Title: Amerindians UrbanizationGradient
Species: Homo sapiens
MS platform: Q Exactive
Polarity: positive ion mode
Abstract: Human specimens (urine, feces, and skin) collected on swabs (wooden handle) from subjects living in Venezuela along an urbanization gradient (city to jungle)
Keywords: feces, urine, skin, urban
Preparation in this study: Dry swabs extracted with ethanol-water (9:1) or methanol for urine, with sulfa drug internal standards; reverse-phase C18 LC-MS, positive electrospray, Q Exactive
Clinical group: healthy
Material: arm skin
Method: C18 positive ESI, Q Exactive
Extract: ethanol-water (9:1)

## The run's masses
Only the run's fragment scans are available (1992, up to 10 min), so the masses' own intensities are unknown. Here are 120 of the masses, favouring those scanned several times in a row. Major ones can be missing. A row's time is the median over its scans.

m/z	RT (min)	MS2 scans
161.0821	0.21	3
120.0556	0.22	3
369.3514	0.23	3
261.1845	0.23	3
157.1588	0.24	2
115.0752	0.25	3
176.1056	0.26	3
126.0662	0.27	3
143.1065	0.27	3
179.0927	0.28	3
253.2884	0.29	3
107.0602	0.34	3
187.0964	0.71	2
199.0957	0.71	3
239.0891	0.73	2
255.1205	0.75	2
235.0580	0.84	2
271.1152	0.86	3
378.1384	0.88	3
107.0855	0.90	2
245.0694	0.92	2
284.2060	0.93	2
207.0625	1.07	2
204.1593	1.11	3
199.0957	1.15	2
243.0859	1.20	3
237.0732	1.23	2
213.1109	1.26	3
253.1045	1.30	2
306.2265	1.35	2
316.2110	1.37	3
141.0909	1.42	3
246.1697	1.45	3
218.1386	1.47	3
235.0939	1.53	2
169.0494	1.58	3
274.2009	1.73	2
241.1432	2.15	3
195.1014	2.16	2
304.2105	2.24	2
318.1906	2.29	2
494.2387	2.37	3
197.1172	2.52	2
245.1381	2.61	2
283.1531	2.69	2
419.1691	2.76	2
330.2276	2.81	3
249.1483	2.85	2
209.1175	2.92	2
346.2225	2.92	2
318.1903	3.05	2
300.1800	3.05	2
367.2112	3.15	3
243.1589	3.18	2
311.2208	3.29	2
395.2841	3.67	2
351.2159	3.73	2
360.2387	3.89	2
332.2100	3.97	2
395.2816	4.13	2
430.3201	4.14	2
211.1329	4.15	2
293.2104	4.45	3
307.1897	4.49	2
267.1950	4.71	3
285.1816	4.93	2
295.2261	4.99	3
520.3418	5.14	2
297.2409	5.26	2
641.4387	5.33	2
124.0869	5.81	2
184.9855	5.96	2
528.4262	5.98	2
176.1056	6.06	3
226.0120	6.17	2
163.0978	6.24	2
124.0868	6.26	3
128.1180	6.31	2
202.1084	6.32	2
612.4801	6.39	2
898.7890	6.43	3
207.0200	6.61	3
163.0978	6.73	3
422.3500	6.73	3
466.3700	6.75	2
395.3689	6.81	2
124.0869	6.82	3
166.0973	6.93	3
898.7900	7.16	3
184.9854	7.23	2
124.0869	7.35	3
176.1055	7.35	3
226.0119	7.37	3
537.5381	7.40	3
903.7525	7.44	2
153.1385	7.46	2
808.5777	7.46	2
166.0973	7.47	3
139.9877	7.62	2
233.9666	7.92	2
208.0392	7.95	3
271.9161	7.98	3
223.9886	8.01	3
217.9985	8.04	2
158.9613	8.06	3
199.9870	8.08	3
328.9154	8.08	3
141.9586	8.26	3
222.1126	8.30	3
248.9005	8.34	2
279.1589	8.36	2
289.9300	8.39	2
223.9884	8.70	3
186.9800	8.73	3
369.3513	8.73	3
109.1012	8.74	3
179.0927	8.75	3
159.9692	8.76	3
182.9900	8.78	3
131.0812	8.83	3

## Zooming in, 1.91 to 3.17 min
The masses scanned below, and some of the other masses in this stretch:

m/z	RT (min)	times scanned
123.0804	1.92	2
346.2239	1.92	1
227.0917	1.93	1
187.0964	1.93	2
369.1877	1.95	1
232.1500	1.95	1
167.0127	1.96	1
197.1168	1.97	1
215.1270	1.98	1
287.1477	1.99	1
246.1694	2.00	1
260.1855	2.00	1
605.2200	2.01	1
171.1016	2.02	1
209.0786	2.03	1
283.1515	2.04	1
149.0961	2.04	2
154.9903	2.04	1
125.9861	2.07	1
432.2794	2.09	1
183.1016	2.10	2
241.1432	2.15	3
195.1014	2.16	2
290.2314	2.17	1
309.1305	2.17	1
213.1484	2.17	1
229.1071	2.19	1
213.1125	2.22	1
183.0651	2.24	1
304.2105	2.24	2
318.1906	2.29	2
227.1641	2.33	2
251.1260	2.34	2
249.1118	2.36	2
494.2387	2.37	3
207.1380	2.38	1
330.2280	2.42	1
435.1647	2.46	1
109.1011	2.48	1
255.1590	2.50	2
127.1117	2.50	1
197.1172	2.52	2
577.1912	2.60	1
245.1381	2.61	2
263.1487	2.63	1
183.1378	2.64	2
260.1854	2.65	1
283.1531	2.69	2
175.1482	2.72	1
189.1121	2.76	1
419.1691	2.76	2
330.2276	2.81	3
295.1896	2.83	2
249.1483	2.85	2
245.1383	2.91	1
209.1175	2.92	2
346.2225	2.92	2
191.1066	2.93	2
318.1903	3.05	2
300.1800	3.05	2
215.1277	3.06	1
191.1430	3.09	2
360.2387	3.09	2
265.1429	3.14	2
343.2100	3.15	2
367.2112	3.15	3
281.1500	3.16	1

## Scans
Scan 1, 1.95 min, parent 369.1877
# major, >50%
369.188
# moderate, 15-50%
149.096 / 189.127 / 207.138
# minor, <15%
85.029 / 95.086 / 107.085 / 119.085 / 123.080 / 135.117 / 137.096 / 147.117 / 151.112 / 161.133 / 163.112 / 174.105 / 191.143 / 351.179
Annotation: Precursor loses H2O to 351.179. Ranked ion formulas (unconfirmed): C14H29N2O9+, score 0.59; C17H30NaO7+, score 0.15. If right, neutral C14H28N2O9, [M+H]+. Under C14H29N2O9+: peaks explained: 351.179 C14H27N2O8+, 207.138 C13H19O2+, 191.143 C13H19O+, 189.127 C13H17O+, 163.112 C11H15O+, 161.133 C12H17+, 151.112 C10H15O+, 149.096 C10H13O+, 147.117 C11H15+, 137.096 C9H13O+, 135.117 C10H15+, 119.085 C9H11+, 107.085 C8H11+, 95.086 C7H11+, 85.029 C4H5O2+. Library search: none.

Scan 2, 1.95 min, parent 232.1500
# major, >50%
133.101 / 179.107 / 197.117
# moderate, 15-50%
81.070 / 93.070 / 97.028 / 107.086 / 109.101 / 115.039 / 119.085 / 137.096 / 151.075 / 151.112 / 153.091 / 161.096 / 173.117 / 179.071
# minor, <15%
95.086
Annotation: Low-mass fragments fit 95.086 C7H11+. No formula scored well. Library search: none.

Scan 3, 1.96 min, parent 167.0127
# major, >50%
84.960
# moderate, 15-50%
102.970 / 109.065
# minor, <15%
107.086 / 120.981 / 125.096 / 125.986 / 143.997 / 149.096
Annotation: Likely calcium adduct ion: CaC5H7N2O2+. Estimated probability 0.54.

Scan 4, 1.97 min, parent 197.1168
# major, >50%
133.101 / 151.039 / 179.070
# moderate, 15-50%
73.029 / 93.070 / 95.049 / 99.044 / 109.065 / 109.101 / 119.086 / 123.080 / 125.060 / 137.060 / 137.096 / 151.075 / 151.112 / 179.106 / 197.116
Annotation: Composition C11H17O3+; not identified further. Estimated probability 1.00.
Peak formulas, by exact mass:
  73.029 C3H5O2+
  93.070 C7H9+
  95.049 C6H7O+
  99.044 C5H7O2+ loss of C6H10O
  109.065 C7H9O+ loss of C4H8O2
  109.101 C8H13+ loss of C3H4O3
  119.086 C9H11+ loss of C2H6O3
  125.060 C7H9O2+ loss of C4H8O
  137.060 C8H9O2+ loss of C3H8O
  137.096 C9H13O+ loss of C2H4O2
  151.075 C9H11O2+ loss of C2H6O
  151.112 C10H15O+ loss of CH2O2
  179.106 C11H15O2+ loss of H2O
  197.116 precursor

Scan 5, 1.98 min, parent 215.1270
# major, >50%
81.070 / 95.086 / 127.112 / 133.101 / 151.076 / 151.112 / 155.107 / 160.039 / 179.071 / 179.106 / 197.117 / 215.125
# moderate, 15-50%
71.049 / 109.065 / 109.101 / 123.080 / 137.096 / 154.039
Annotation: Precursor loses H2O to 197.117, 2 H2O to 179.106, C2H4O2 to 155.107, CH2O2 + H2O to 151.112. Low-mass fragments fit 109.101 C8H13+, 95.086 C7H11+, 81.070 C6H9+, 71.049 C4H7O+. No formula scored well. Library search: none.

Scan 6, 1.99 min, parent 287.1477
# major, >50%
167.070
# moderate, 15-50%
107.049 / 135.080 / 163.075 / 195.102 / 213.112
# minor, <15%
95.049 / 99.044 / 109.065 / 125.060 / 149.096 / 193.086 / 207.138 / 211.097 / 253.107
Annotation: Likely formula C14H22O6 ([M+H]+, ion C14H23O6+). Estimated probability 0.85.
Chance of each structure for C14H22O6 [M+H]+:
  14% COc1cc(CCCO)cc(OC)c1OC(CO)CO
  86% other
Peak formulas, by exact mass:
  95.049 C6H7O+
  99.044 C5H7O2+
  107.049 C7H7O+
  167.070 C9H11O3+
  193.086 C11H13O3+
  195.102 C11H15O3+ loss of C3H8O3
  211.097 C11H15O4+ loss of C3H8O2
  213.112 C11H17O4+ loss of C3H6O2
  253.107 C13H17O5+

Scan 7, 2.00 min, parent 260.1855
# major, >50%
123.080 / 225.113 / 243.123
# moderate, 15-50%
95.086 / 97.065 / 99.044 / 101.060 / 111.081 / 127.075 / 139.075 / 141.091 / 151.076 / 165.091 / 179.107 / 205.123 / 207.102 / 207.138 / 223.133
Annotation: Likely formula C13H22O4 ([M+NH4]+, ion C13H26NO4+). Estimated probability 0.76.
Peak formulas, by exact mass:
  95.086 C7H11+
  97.065 C6H9O+
  99.044 C5H7O2+
  101.060 C5H9O2+
  111.081 C7H11O+
  127.075 C7H11O2+
  139.075 C8H11O2+
  141.091 C8H13O2+
  165.091 C10H13O2+
  179.107 C11H15O2+
  207.138 C13H19O2+ loss of 2 H2O + NH3

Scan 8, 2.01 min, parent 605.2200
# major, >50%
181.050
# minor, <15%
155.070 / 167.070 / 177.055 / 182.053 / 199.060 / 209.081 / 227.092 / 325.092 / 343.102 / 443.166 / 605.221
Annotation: Ranked ion formulas (unconfirmed): C25H37N2O15+, score 0.11. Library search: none.

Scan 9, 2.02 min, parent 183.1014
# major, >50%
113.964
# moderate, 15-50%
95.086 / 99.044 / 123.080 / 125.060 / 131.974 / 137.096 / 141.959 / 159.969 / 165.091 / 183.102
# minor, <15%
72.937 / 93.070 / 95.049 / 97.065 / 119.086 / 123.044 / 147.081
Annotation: Likely formula C10H14O3 ([M+H]+, ion C10H15O3+). Estimated probability 0.79.
Peak formulas, by exact mass:
  93.070 C7H9+ loss of C3H6O3
  95.049 C6H7O+ loss of C4H8O2
  95.086 C7H11+ loss of C3H4O3
  97.065 C6H9O+ loss of C4H6O2
  99.044 C5H7O2+ loss of C5H8O
  119.086 C9H11+ loss of CH2O2 + H2O
  123.044 C7H7O2+ loss of C3H8O
  125.060 C7H9O2+ loss of C3H6O
  137.096 C9H13O+ loss of CH2O2
  147.081 C10H11O+ loss of 2 H2O
  165.091 C10H13O2+ loss of H2O
  183.102 precursor

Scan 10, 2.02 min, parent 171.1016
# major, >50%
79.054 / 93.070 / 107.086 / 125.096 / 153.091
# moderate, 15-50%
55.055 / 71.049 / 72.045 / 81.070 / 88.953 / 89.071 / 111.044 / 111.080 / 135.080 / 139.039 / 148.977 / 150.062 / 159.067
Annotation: Likely formula C9H14O3 ([M+H]+, ion C9H15O3+). Estimated probability 0.79.
Peak formulas, by exact mass:
  55.055 C4H7+
  71.049 C4H7O+
  79.054 C6H7+ loss of C3H8O3
  81.070 C6H9+ loss of C3H6O3
  93.070 C7H9+ loss of C2H6O3
  107.086 C8H11+ loss of CH2O2 + H2O
  111.044 C6H7O2+ loss of C3H8O
  111.080 C7H11O+ loss of C2H4O2
  153.091 C9H13O2+ loss of H2O

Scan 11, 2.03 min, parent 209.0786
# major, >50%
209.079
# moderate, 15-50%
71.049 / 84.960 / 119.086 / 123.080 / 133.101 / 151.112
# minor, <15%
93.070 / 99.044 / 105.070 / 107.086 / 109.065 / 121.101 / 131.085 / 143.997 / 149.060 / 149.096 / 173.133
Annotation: Tentative composition C9H14NaO4+. Estimated probability 0.56.
Peak formulas, by exact mass:
  71.049 C4H7O+
  93.070 C7H9+
  99.044 C5H7O2+
  105.070 C8H9+
  107.086 C8H11+
  109.065 C7H9O+
  149.060 C9H9O2+
  209.079 precursor

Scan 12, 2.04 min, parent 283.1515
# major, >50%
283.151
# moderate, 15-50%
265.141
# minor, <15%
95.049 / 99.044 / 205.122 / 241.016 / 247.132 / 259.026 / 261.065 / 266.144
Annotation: Likely formula C13H24O5 ([M+Na]+, ion C13H24NaO5+). Estimated probability 0.81.
Peak formulas, by exact mass:
  99.044 C5H7O2+
  265.141 C13H22NaO4+ loss of H2O
  283.151 precursor

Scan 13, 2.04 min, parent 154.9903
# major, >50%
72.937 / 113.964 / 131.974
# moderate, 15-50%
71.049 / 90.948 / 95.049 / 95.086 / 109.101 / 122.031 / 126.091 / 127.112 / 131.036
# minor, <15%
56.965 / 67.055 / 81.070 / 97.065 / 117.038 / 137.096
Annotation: Likely iron adduct ion: FeC4H7N2O+. This scan alone may not settle the call. Estimated probability 0.93.

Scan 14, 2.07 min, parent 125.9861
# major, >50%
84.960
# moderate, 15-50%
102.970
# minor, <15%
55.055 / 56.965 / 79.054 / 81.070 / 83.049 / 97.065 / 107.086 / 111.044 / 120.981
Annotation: No formula scored well. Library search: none.

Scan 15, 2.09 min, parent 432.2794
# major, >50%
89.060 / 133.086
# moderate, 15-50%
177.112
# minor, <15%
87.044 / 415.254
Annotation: Likely Nonaethylene glycol, OCCOCCOCCOCCOCCOCCOCCOCCOCCO (C18H38O10, [M+NH4]+). Estimated probability 0.88. Class: Organooxygen compounds.
Chance of each structure for C18H38O10 [M+NH4]+:
  88% Nonaethylene glycol, OCCOCCOCCOCCOCCOCCOCCOCCOCCO
  12% other
Peak formulas, by exact mass:
  87.044 C4H7O2+
  89.060 C4H9O2+
  177.112 C8H17O4+
  415.254 C18H39O10+ loss of NH3

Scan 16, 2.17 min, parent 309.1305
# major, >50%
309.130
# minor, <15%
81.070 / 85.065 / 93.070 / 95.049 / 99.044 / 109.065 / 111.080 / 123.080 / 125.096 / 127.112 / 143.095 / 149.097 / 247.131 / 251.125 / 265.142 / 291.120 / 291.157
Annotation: Likely formula C14H22O6 ([M+Na]+, ion C14H22NaO6+). Estimated probability 0.97.
Peak formulas, by exact mass:
  81.070 C6H9+
  85.065 C5H9O+
  93.070 C7H9+
  95.049 C6H7O+
  99.044 C5H7O2+
  109.065 C7H9O+
  111.080 C7H11O+
  127.112 C8H15O+
  149.097 C10H13O+
  247.131 C13H20NaO3+ loss of CH2O3
  251.125 C12H20NaO4+ loss of C2H2O2
  265.142 C13H22NaO4+ loss of CO2
  291.120 C14H20NaO5+ loss of H2O
  309.130 precursor

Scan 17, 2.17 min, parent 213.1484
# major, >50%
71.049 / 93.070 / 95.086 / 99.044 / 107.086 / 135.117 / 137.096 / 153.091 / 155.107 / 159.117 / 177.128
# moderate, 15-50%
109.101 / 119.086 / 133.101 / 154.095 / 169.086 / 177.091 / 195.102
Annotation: Likely formula C12H20O3 ([M+H]+, ion C12H21O3+). Estimated probability 0.98.
Peak formulas, by exact mass:
  71.049 C4H7O+
  93.070 C7H9+
  95.086 C7H11+
  99.044 C5H7O2+
  107.086 C8H11+
  109.101 C8H13+
  119.086 C9H11+
  135.117 C10H15+ loss of C2H6O3
  137.096 C9H13O+ loss of C3H8O2
  153.091 C9H13O2+ loss of C3H8O
  155.107 C9H15O2+ loss of C3H6O
  159.117 C12H15+ loss of 3 H2O
  169.086 C9H13O3+ loss of C3H8
  177.128 C12H17O+ loss of 2 H2O

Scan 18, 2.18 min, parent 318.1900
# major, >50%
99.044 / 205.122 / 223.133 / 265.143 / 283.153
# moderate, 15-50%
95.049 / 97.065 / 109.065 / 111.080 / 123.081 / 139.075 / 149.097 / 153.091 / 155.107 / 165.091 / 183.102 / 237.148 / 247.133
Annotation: Likely formula C15H24O6 ([M+NH4]+, ion C15H28NO6+). Estimated probability 0.95.
Peak formulas, by exact mass:
  95.049 C6H7O+
  97.065 C6H9O+
  99.044 C5H7O2+
  109.065 C7H9O+
  111.080 C7H11O+
  139.075 C8H11O2+
  149.097 C10H13O+
  153.091 C9H13O2+
  155.107 C9H15O2+
  165.091 C10H13O2+
  183.102 C10H15O3+
  205.122 C13H17O2+
  223.133 C13H19O3+
  237.148 C14H21O3+
  247.133 C15H19O3+
  265.143 C15H21O4+ loss of 2 H2O + NH3
  283.153 C15H23O5+ loss of H2O + NH3

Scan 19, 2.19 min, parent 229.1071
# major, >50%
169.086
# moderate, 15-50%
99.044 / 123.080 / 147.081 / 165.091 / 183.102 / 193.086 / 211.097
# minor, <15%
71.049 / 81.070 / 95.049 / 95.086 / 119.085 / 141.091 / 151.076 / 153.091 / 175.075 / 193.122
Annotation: Composition C11H17O5+; not identified further. Estimated probability 1.00.
Peak formulas, by exact mass:
  71.049 C4H7O+
  81.070 C6H9+
  95.049 C6H7O+
  95.086 C7H11+
  99.044 C5H7O2+
  119.085 C9H11+
  141.091 C8H13O2+ loss of C3H4O3
  147.081 C10H11O+
  151.076 C9H11O2+ loss of C2H6O3
  153.091 C9H13O2+ loss of C2H4O3
  165.091 C10H13O2+ loss of CH2O2 + H2O
  169.086 C9H13O3+ loss of C2H4O2
  175.075 C11H11O2+ loss of 3 H2O
  183.102 C10H15O3+ loss of CH2O2
  193.086 C11H13O3+ loss of 2 H2O
  211.097 C11H15O4+ loss of H2O

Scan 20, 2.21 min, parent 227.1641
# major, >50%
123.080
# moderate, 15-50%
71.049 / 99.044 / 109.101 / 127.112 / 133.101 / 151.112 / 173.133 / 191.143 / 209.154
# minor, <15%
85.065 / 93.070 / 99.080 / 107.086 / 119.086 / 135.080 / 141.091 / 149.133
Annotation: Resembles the [M+H]+ spectrum of 7-methylidene-10-oxo-4-propan-2-ylundec-5-enoic acid (C=C(C=CC(CCC(=O)O)C(C)C)CCC(C)=O, m/z 253.1798); the precursor differs by -C2H2. So [M+H]+ of C13H22O3. The link is tentative.
Peak formulas, by exact mass:
  71.049 C4H7O+
  85.065 C5H9O+
  93.070 C7H9+
  99.044 C5H7O2+
  107.086 C8H11+
  109.101 C8H13+
  119.086 C9H11+
  127.112 C8H15O+
  141.091 C8H13O2+ loss of C5H10O
  149.133 C11H17+ loss of C2H6O3
  151.112 C10H15O+ loss of C3H8O2
  173.133 C13H17+ loss of 3 H2O
  191.143 C13H19O+ loss of 2 H2O
  209.154 C13H21O2+ loss of H2O

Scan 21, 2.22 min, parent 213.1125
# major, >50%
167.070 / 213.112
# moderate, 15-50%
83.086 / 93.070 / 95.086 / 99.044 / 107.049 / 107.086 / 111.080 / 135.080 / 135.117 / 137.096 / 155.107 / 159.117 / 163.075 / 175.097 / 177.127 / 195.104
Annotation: Composition C11H17O4+; not identified further. Estimated probability 0.99.
Peak formulas, by exact mass:
  83.086 C6H11+
  93.070 C7H9+
  95.086 C7H11+
  99.044 C5H7O2+
  107.049 C7H7O+
  107.086 C8H11+
  111.080 C7H11O+
  135.117 C10H15+ loss of CH2O4
  137.096 C9H13O+ loss of C2H4O3
  155.107 C9H15O2+ loss of C2H2O2
  163.075 C10H11O2+
  167.070 C9H11O3+ loss of C2H6O
  175.097 C8H15O4+ loss of C3H2
  213.112 precursor

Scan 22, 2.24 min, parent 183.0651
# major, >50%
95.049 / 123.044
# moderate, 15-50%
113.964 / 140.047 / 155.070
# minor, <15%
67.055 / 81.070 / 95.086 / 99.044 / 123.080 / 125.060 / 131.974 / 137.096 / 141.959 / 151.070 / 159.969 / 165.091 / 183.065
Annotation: Likely formula C9H10O4 ([M+H]+, ion C9H11O4+). Estimated probability 0.95.
Chance of each structure for C9H10O4 [M+H]+:
  28% Syringaldehyde, COc1cc(C=O)cc(OC)c1O
  3% 5-hydroxy-2,4-dimethoxybenzaldehyde, COc1cc(OC)c(C=O)cc1O
  3% 4-hydroxy-2,5-dimethoxybenzaldehyde, COc1cc(C=O)c(OC)cc1O
  66% other
Peak formulas, by exact mass:
  81.070 C6H9+
  95.049 C6H7O+ loss of C3H4O3
  95.086 C7H11+ loss of C2O4
  99.044 C5H7O2+ loss of C4H4O2
  123.044 C7H7O2+ loss of C2H4O2
  125.060 C7H9O2+ loss of C2H2O2
  140.047 C7H8O3+•
  155.070 C8H11O3+ loss of CO
  183.065 precursor

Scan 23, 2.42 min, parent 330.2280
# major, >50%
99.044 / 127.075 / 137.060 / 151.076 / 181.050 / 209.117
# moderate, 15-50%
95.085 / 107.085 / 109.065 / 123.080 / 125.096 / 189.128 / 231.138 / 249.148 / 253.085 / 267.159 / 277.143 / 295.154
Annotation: Likely formula C17H28O5 ([M+NH4]+, ion C17H32NO5+). Estimated probability 0.77.
Peak formulas, by exact mass:
  95.085 C7H11+
  99.044 C5H7O2+
  107.085 C8H11+
  109.065 C7H9O+
  127.075 C7H11O2+
  137.060 C8H9O2+
  151.076 C9H11O2+
  181.050 C9H9O4+
  231.138 C15H19O2+
  249.148 C15H21O3+
  267.159 C15H23O4+

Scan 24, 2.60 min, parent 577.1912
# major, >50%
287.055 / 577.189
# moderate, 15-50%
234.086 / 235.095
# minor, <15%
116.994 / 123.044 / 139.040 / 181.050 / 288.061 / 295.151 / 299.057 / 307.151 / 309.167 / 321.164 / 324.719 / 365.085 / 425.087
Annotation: Likely formula C26H34O13 ([M+Na]+, ion C26H34NaO13+). Estimated probability 0.88. Class: Tannins. This scan alone may not settle the call.
Chance of each structure for C26H34O13 [M+Na]+:
  16% COc1cc(C(=O)OCC2OC(Oc3c(OC)cc(CCCO)cc3OC)C(O)C(O)C2O)cc(OC)c1O (in silico)
  84% other
Peak formulas, by exact mass:
  123.044 C7H7O2+
  181.050 C9H9O4+
  234.086 C11H15NaO4+•
  235.095 C11H16NaO4+
  287.055 C15H11O6+
  295.151 C14H24NaO5+
  299.057 C7H16NaO11+
  307.151 C15H24NaO5+
  309.167 C15H26NaO5+
  577.189 precursor

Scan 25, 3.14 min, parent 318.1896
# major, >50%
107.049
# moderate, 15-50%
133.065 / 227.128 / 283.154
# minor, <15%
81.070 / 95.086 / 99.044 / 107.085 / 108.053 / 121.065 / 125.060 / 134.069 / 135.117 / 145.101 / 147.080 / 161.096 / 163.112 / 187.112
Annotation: Tentative composition C15H28NO6+. Another ion of the same compound would help confirm this. Estimated probability 0.75.
Peak formulas, by exact mass:
  81.070 C6H9+
  95.086 C7H11+
  99.044 C5H7O2+
  107.049 C7H7O+
  133.065 C9H9O+
  135.117 C10H15+
  147.080 C10H11O+
  161.096 C11H13O+
  163.112 C11H15O+
  187.112 C13H15O+
  227.128 C12H19O4+ loss of C3H9NO2
  283.154 C15H23O5+ loss of H2O + NH3

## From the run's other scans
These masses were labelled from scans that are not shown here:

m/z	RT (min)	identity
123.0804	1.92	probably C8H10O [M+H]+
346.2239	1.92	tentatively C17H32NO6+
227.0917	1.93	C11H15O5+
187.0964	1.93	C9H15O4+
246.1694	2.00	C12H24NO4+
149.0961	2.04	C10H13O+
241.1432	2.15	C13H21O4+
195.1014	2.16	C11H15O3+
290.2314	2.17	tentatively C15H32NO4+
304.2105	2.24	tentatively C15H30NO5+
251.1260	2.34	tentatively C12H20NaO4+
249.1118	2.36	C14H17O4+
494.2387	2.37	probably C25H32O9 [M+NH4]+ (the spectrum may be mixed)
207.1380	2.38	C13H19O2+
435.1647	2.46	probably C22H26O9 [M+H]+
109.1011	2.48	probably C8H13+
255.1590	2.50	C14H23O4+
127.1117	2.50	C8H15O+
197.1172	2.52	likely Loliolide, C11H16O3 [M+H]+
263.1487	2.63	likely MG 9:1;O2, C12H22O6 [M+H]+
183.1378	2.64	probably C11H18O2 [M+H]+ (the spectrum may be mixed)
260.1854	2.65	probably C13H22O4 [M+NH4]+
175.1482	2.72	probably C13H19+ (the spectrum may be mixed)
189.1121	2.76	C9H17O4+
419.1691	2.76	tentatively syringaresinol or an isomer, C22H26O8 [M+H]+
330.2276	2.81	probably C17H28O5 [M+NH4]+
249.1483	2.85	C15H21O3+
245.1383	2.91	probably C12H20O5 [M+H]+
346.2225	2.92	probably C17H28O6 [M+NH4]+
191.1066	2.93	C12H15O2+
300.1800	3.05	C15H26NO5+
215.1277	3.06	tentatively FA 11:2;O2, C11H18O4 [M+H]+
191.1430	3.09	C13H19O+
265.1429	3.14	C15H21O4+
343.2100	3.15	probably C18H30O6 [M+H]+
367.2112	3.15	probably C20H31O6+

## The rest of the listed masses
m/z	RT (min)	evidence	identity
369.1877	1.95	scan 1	unassigned
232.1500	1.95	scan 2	unassigned
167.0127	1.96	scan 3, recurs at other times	probably a calcium adduct ion (perhaps background, or a peak's tail)
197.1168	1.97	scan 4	C11H17O3+
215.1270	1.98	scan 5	unassigned
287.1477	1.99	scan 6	probably C14H22O6 [M+H]+
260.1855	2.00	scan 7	probably C13H22O4 [M+NH4]+
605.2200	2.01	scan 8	unassigned
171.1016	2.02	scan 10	probably C9H14O3 [M+H]+
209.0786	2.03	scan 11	tentatively C9H14NaO4+
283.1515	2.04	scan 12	probably C13H24O5 [M+Na]+
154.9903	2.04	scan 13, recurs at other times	probably an iron adduct ion (perhaps background, or a peak's tail)
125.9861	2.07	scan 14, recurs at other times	unassigned (perhaps background, or a peak's tail)
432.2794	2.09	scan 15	likely Nonaethylene glycol, C18H38O10 [M+NH4]+, usually a lab contaminant
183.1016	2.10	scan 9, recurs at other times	probably C10H14O3 [M+H]+ (perhaps background, or a peak's tail)
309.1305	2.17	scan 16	probably C14H22O6 [M+Na]+
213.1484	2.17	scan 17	probably C12H20O3 [M+H]+
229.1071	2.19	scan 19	C11H17O5+
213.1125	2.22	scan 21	C11H17O4+
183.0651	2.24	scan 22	probably C9H10O4 [M+H]+
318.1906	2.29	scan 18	probably C15H24O6 [M+NH4]+
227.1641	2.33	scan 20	probably C13H22O3 [M+H]+
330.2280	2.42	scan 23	probably C17H28O5 [M+NH4]+
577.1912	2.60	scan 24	probably C26H34O13 [M+Na]+
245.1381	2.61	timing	probably [M+H-H2O]+ of the molecule that gives 263.1487 (likely MG 9:1;O2)
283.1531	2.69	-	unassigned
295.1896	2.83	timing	probably [M+H-H2O]+ of the molecule that gives 330.2276 (C17H28O5)
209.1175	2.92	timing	probably [M+H-2H2O]+ of the molecule that gives 245.1383 (C12H20O5)
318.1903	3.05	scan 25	tentatively C15H28NO6+
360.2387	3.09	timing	probably [M+NH4]+ of the molecule that gives 343.2100 (C18H30O6)
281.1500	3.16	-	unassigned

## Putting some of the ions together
- At 2.63 min, 2 masses probably come from one molecule, likely MG 9:1;O2 (C12H22O6): 263.1487 [M+H]+ and 245.1381 [M+H-H2O]+.
- At 2.81 min, 2 masses probably come from one molecule, C17H28O5: 330.2276 [M+NH4]+ and 295.1896 [M+H-H2O]+.
- At 2.91 min, 2 masses probably come from one molecule, C12H20O5: 245.1383 [M+H]+ and 209.1175 [M+H-2H2O]+.
- At 3.15 min, 2 masses probably come from one molecule, C18H30O6: 343.2100 [M+H]+ and 360.2387 [M+NH4]+.